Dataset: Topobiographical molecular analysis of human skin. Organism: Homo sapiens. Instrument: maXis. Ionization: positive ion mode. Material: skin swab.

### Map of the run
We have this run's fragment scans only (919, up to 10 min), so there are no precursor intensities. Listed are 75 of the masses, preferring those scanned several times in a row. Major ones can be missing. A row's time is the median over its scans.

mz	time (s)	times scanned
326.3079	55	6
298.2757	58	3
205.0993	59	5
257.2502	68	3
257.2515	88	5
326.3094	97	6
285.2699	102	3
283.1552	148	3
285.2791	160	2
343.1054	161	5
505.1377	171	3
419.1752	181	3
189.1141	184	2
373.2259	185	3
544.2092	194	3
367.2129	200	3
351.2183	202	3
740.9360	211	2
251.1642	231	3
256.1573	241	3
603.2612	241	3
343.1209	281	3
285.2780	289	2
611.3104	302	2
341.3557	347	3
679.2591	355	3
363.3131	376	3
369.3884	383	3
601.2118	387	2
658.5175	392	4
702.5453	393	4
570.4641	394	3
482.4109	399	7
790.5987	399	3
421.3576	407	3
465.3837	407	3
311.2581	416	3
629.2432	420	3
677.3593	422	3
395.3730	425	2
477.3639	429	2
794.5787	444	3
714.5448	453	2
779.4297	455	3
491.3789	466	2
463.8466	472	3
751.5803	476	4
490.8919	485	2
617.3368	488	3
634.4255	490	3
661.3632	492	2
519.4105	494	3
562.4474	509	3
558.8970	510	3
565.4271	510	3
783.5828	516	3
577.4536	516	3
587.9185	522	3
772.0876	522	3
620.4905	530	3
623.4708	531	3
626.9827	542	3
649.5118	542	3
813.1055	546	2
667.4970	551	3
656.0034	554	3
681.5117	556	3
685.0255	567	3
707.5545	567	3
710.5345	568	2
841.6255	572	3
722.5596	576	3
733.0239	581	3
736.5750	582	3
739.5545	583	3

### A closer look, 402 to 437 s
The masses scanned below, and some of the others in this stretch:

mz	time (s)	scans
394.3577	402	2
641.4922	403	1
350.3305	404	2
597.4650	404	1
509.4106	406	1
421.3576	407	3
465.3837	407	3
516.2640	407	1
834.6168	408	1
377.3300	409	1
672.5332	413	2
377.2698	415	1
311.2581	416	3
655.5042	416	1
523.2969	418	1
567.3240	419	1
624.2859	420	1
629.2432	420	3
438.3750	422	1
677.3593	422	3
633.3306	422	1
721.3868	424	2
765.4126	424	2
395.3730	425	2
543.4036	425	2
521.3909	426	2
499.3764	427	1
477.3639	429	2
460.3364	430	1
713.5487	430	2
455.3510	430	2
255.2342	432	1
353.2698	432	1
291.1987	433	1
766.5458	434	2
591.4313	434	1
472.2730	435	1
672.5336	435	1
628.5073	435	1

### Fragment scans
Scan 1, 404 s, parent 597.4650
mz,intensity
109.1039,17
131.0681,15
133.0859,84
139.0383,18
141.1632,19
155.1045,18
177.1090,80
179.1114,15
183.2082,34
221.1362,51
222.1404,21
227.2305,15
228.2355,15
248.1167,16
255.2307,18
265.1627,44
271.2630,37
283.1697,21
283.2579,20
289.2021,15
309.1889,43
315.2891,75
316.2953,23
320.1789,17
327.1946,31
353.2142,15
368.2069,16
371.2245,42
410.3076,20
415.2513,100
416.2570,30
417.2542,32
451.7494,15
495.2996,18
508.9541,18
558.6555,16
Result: Likely formula C31H64O10 ([M+H]+, ion C31H65O10+). Likely class: Organooxygen compounds.
Annotated peaks:
  131.0681 C6H11O3+
  133.0859 C6H13O3+
  139.0383 C7H7O3+
  141.1632 C10H21+
  155.1045 C9H15O2+
  183.2082 C13H27+
  221.1362 C10H21O5+
  255.2307 C16H31O2+
  265.1627 C12H25O6+
  271.2630 C17H35O2+
  283.1697 C19H23O2+
  289.2021 C15H29O5+
  309.1889 C14H29O7+
  315.2891 C19H39O3+
  353.2142 C16H33O8+
  371.2245 C16H35O9+
  415.2513 C18H39O10+
Candidates for C31H64O10 [M+H]+, with the chance of each:
  CCCCCCCCCCCCCOCCOCCOCCOCCOCCOCCOCCOCCOCCO 0.17
  CC(C)CCCCCCCCCCOCCOCCOCCOCCOCCOCCOCCOCCOCCO 0.05
  CCCCCCCCCCC(C)COCCOCCOCCOCCOCCOCCOCCOCCOCCO 0.03
  other 0.75

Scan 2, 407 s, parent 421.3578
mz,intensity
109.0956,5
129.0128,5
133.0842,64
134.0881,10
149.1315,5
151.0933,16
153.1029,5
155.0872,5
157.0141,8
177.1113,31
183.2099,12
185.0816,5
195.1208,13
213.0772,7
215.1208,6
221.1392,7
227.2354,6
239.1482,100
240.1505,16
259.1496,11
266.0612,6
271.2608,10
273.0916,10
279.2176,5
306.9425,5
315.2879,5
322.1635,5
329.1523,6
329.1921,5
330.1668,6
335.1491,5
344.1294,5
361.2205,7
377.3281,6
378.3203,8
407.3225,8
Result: Likely formula C23H48O6 ([M+H]+, ion C23H49O6+).
Annotated peaks:
  149.1315 C11H17+
  183.2099 C13H27+
  195.1208 C8H19O5+
  227.2354 C15H31O+
  239.1482 C10H23O6+
  271.2608 C17H35O2+
  279.2176 C14H31O5+
  315.2879 C19H39O3+
  377.3281 C21H45O5+ loss of C2H4O
Candidates for C23H48O6 [M+H]+, with the chance of each:
  2-[2-[2-[2-(2-tridecoxyethoxy)ethoxy]ethoxy]ethoxy]ethanol, CCCCCCCCCCCCCOCCOCCOCCOCCOCCO 0.15
  CC(C)CCCCCCCCCCOCCOCCOCCOCCOCCO 0.04
  other 0.81

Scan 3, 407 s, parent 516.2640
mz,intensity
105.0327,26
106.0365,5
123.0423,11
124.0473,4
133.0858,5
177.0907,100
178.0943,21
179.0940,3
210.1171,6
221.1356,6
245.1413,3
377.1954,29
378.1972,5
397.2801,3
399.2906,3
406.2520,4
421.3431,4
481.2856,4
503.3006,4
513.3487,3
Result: Likely formula C28H34O8 ([M+NH4]+, ion C28H38NO8+). This scan alone may not settle the call.
Annotated peaks:
  105.0327 C7H5O+
  123.0423 C7H7O2+
  177.0907 C11H13O2+
  377.1954 C21H29O6+

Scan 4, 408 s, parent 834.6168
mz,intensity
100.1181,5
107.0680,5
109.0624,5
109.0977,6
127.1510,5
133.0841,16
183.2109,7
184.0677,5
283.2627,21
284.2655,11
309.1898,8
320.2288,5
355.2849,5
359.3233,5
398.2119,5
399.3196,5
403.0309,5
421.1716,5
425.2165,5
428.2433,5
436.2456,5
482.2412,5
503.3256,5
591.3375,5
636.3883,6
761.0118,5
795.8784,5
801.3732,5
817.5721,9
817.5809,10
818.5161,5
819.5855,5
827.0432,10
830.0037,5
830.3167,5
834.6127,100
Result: Best ion formula, uncertain: C41H88NO15+. This scan alone may not settle the call.

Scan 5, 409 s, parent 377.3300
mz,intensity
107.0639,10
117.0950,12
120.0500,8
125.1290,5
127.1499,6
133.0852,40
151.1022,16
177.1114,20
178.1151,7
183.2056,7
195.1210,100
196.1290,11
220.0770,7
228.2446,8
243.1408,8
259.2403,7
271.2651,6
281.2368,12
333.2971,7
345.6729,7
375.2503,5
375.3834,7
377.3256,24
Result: Best ion formula, uncertain: C21H45O5+.
Annotated peaks:
  195.1210 C8H19O5+
  259.2403 C19H31+
  333.2971 C19H41O4+ loss of C2H4O
  377.3256 precursor
Candidates for C21H44O5 [M+H]+, with the chance of each:
  2-[2-[2-(2-tridecoxyethoxy)ethoxy]ethoxy]ethanol, CCCCCCCCCCCCCOCCOCCOCCOCCO 0.35
  other 0.65

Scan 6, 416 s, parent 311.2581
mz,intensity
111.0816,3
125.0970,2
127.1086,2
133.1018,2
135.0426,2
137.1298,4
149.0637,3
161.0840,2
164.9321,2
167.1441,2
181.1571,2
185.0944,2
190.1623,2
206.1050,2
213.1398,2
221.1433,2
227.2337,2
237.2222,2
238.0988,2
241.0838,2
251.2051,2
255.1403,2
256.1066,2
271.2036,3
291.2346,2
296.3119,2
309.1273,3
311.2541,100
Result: Best ion formula, uncertain: C19H35O3+. This scan alone may not settle the call.

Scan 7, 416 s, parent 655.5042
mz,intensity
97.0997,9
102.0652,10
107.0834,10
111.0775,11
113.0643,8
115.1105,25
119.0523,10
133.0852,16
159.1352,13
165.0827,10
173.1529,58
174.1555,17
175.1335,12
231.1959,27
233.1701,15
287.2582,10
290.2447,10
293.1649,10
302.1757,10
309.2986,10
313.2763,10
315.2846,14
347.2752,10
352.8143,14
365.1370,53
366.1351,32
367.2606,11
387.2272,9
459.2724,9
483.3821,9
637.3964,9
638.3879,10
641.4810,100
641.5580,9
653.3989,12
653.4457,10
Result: Likely formula C34H70O11 ([M+H]+, ion C34H71O11+). This scan alone may not settle the call.
Annotated peaks:
  97.0997 C7H13+
  107.0834 C8H11+
  115.1105 C7H15O+
  133.0852 C6H13O3+
  159.1352 C9H19O2+
  173.1529 C10H21O2+
  175.1335 C9H19O3+
  231.1959 C13H27O3+
  287.2582 C17H35O3+
  315.2846 C19H39O3+
  459.2724 C20H43O11+
  641.4810 C33H69O11+ loss of CH2
Candidates for C34H70O11 [M+H]+, with the chance of each:
  CCCCOC(C)COC(C)COC(C)COC(C)COC(C)COC(C)COC(C)COC(C)COC(C)COC(C)CO 0.19
  CCCCOCC(C)OCC(C)OCC(C)OCC(C)OCC(C)OCC(C)OCC(C)OCC(C)OCC(C)OCC(C)O (in silico) 0.05
  other 0.76

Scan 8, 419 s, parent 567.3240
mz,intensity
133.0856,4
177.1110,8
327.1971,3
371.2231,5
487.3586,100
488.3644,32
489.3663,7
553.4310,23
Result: [M+Na]+ of C25H52O10S; a weak lead is CCCCCCCCCCCCCOCCOCCOCCOCCOCCOCCOS(=O)(=O)O or something close to it.
Annotated peaks:
  133.0856 C6H13O3+
  177.1110 C8H17O4+
  487.3586 C25H52NaO7+ loss of SO3

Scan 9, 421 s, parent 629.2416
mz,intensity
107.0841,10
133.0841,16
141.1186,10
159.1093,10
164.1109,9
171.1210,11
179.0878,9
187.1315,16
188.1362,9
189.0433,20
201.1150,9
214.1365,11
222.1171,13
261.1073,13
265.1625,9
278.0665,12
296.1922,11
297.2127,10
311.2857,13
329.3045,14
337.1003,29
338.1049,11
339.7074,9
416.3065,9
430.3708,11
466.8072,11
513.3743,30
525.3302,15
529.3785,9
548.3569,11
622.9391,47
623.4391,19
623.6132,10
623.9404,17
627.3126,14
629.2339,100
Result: Best ion formula, uncertain: C36H37O10+. This ion alone may not settle the call. Some main peaks are unassigned, so the spectrum may be mixed.

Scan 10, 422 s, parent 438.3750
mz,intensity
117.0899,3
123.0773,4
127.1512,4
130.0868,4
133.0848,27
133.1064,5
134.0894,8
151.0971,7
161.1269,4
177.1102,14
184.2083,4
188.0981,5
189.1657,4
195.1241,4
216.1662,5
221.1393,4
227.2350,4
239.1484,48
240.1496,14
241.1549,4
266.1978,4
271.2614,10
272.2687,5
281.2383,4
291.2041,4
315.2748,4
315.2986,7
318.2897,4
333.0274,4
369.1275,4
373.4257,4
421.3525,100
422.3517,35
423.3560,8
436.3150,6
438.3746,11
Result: Best ion formula, uncertain: C23H52NO6+.
Annotated peaks:
  151.0971 C6H15O4+
  239.1484 C10H23O6+
  266.1978 C12H28NO5+
  421.3525 C23H49O6+ loss of NH3
  438.3746 precursor
Candidates for C23H48O6 [M+NH4]+, with the chance of each:
  2-[2-[2-[2-(2-tridecoxyethoxy)ethoxy]ethoxy]ethoxy]ethanol, CCCCCCCCCCCCCOCCOCCOCCOCCOCCO 0.22
  other 0.78

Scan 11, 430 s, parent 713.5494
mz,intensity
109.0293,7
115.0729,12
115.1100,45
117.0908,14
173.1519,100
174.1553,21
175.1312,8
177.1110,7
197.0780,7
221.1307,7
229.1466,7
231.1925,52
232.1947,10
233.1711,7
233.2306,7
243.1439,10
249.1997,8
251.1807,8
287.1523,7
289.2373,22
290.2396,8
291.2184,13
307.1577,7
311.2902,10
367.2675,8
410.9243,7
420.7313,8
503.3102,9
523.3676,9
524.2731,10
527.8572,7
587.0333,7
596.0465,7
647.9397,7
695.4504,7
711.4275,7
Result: The ion is C36H77N2O11+. This ion alone may not settle the call.
Annotated peaks:
  109.0293 C6H5O2+
  115.0729 C6H11O2+
  115.1100 C7H15O+
  117.0908 C6H13O2+
  173.1519 C10H21O2+
  175.1312 C9H19O3+
  177.1110 C8H17O4+
  221.1307 C17H17+
  231.1925 C13H27O3+
  233.1711 C12H25O4+
  251.1807 C19H23+
  289.2373 C16H33O4+
  311.2902 C20H39O2+
  367.2675 C18H39O7+
  503.3102 C21H47N2O11+

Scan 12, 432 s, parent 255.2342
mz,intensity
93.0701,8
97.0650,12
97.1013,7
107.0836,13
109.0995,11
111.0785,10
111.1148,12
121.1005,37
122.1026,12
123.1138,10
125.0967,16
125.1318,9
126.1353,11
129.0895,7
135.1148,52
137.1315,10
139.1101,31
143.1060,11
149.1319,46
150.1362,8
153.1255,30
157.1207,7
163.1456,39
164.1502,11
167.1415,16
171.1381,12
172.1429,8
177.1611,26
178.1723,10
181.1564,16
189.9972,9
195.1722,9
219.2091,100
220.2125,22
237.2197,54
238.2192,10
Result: Best ion formula, uncertain: C16H31O2+.
Annotated peaks:
  93.0701 C7H9+
  97.0650 C6H9O+
  97.1013 C7H13+
  107.0836 C8H11+
  109.0995 C8H13+
  111.0785 C7H11O+
  111.1148 C8H15+
  121.1005 C9H13+
  125.0967 C8H13O+
  125.1318 C9H17+
  129.0895 C7H13O2+
  135.1148 C10H15+
  137.1315 C10H17+
  139.1101 C9H15O+
  143.1060 C8H15O2+
  153.1255 C10H17O+
  157.1207 C9H17O2+ loss of C7H14
  167.1415 C11H19O+ loss of C5H12O
  171.1381 C10H19O2+ loss of C6H12
  177.1611 C13H21+
  181.1564 C12H21O+ loss of C4H10O
  195.1722 C13H23O+ loss of C3H8O
  219.2091 C16H27+ loss of 2 H2O
  237.2197 C16H29O+ loss of H2O

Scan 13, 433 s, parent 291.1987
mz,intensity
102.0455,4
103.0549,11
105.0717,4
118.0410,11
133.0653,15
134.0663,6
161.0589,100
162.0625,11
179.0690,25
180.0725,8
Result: Octinoxate, CCCCC(CC)COC(=O)C=Cc1ccc(OC)cc1; C18H26O3, [M+H]+. No standard was run. Likely class: Cinnamic acids and derivatives.
Annotated peaks:
  103.0549 C8H7+
  133.0653 C9H9O+ from *C=Cc1ccc(OC)cc1
  161.0589 C10H9O2+ from *C(=O)C=Cc1ccc(OC)cc1
  179.0690 C10H11O3+ from *OC(=O)C=Cc1ccc(OC)cc1
Candidates for C18H26O3 [M+H]+, with the chance of each:
  Octinoxate, CCCCC(CC)COC(=O)C=Cc1ccc(OC)cc1 0.97
  other 0.03

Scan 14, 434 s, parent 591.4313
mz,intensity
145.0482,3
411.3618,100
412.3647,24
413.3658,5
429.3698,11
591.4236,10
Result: Likely formula C35H58O7 ([M+H]+, ion C35H59O7+).
Annotated peaks:
  411.3618 C29H47O+
  429.3698 C29H49O2+
  591.4236 precursor
Candidates for C35H58O7 [M+H]+, with the chance of each:
  CCC(CCC(C)C1CCC2C3C(=O)C=C4CC(OC5OC(CO)C(O)C(O)C5O)CCC4(C)C3CCC12C)C(C)C 0.45
  other 0.55

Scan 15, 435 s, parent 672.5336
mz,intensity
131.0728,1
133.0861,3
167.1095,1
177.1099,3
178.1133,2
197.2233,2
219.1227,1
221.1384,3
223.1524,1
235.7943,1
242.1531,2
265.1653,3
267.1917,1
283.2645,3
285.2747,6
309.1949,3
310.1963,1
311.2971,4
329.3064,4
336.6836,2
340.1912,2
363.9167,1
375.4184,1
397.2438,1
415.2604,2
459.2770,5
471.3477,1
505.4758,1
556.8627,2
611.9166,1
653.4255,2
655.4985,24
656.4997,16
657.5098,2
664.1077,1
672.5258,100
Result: Likely formula C34H70O11 ([M+NH4]+, ion C34H74NO11+).
Annotated peaks:
  133.0861 C6H13O3+
  177.1099 C8H17O4+
  197.2233 C14H29+
  219.1227 C10H19O5+
  221.1384 C10H21O5+
  223.1524 C10H23O5+
  242.1531 C16H20NO+
  267.1917 C16H27O3+
  283.2645 C18H35O2+
  285.2747 C18H37O2+
  459.2770 C20H43O11+
  655.4985 C34H71O11+ loss of NH3
  672.5258 precursor
Candidates for C34H70O11 [M+NH4]+, with the chance of each:
  CCCCCCCCCCCCCCOCCOCCOCCOCCOCCOCCOCCOCCOCCOCCO 0.53
  other 0.47

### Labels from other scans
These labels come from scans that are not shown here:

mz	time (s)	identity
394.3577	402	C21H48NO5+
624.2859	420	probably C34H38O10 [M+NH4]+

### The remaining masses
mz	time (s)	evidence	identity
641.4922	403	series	likely an ethoxylated polymer, in a series with steps of C2H4O
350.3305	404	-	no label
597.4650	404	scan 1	probably C31H64O10 [M+H]+, in a PEG-type series, so probably a contaminant
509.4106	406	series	likely an ethoxylated polymer, in a series with steps of C2H4O
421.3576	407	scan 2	probably C23H48O6 [M+H]+, in a PEG-type series, so probably a contaminant
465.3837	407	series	likely an ethoxylated polymer, in a series with steps of C2H4O
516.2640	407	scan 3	probably C28H34O8 [M+NH4]+
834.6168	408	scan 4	tentatively C41H88NO15+
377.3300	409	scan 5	tentatively C21H45O5+, in a PEG-type series, so probably a contaminant
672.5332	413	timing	probably [M+NH4]+ of the molecule that gives 655.5042 (C34H70O11)
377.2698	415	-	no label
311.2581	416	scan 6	tentatively C19H35O3+
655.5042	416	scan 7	probably C34H70O11 [M+H]+
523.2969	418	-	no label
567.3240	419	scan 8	tentatively CCCCCCCCCCCCCOCCOCCOCCOCCOCCOCCOS(=O)(=O)O or an isomer, C25H52O10S [M+Na]+, usually a lab contaminant
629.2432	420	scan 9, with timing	tentatively C36H37O10+ (the spectrum may be mixed), though it may just be [M+Na]+ of the molecule that gives 624.2859 (C34H38O10)
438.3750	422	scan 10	tentatively C23H52NO6+
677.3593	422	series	likely an ethoxylated polymer, in a series with steps of C2H4O
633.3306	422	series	likely an ethoxylated polymer, in a series with steps of C2H4O
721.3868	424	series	likely an ethoxylated polymer, in a series with steps of C2H4O
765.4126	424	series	likely an ethoxylated polymer, in a series with steps of C2H4O
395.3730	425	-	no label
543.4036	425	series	likely an ethoxylated polymer, in a series with steps of C2H4O
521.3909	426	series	likely an ethoxylated polymer, in a series with steps of C2H4O
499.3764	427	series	likely an ethoxylated polymer, in a series with steps of C2H4O
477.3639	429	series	likely an ethoxylated polymer, in a series with steps of C2H4O
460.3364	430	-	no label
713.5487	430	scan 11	probably C36H77N2O11+
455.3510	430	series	likely an ethoxylated polymer, in a series with steps of C2H4O
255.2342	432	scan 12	tentatively C16H31O2+
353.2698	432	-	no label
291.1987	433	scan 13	Octinoxate, C18H26O3 [M+H]+, usually a lab contaminant
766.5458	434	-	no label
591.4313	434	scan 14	probably C35H58O7 [M+H]+
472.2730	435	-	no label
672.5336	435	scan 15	probably C34H70O11 [M+NH4]+
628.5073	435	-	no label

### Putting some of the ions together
- At 416 s, 2 masses probably come from one molecule, C34H70O11: 655.5042 [M+H]+ and 672.5332 [M+NH4]+.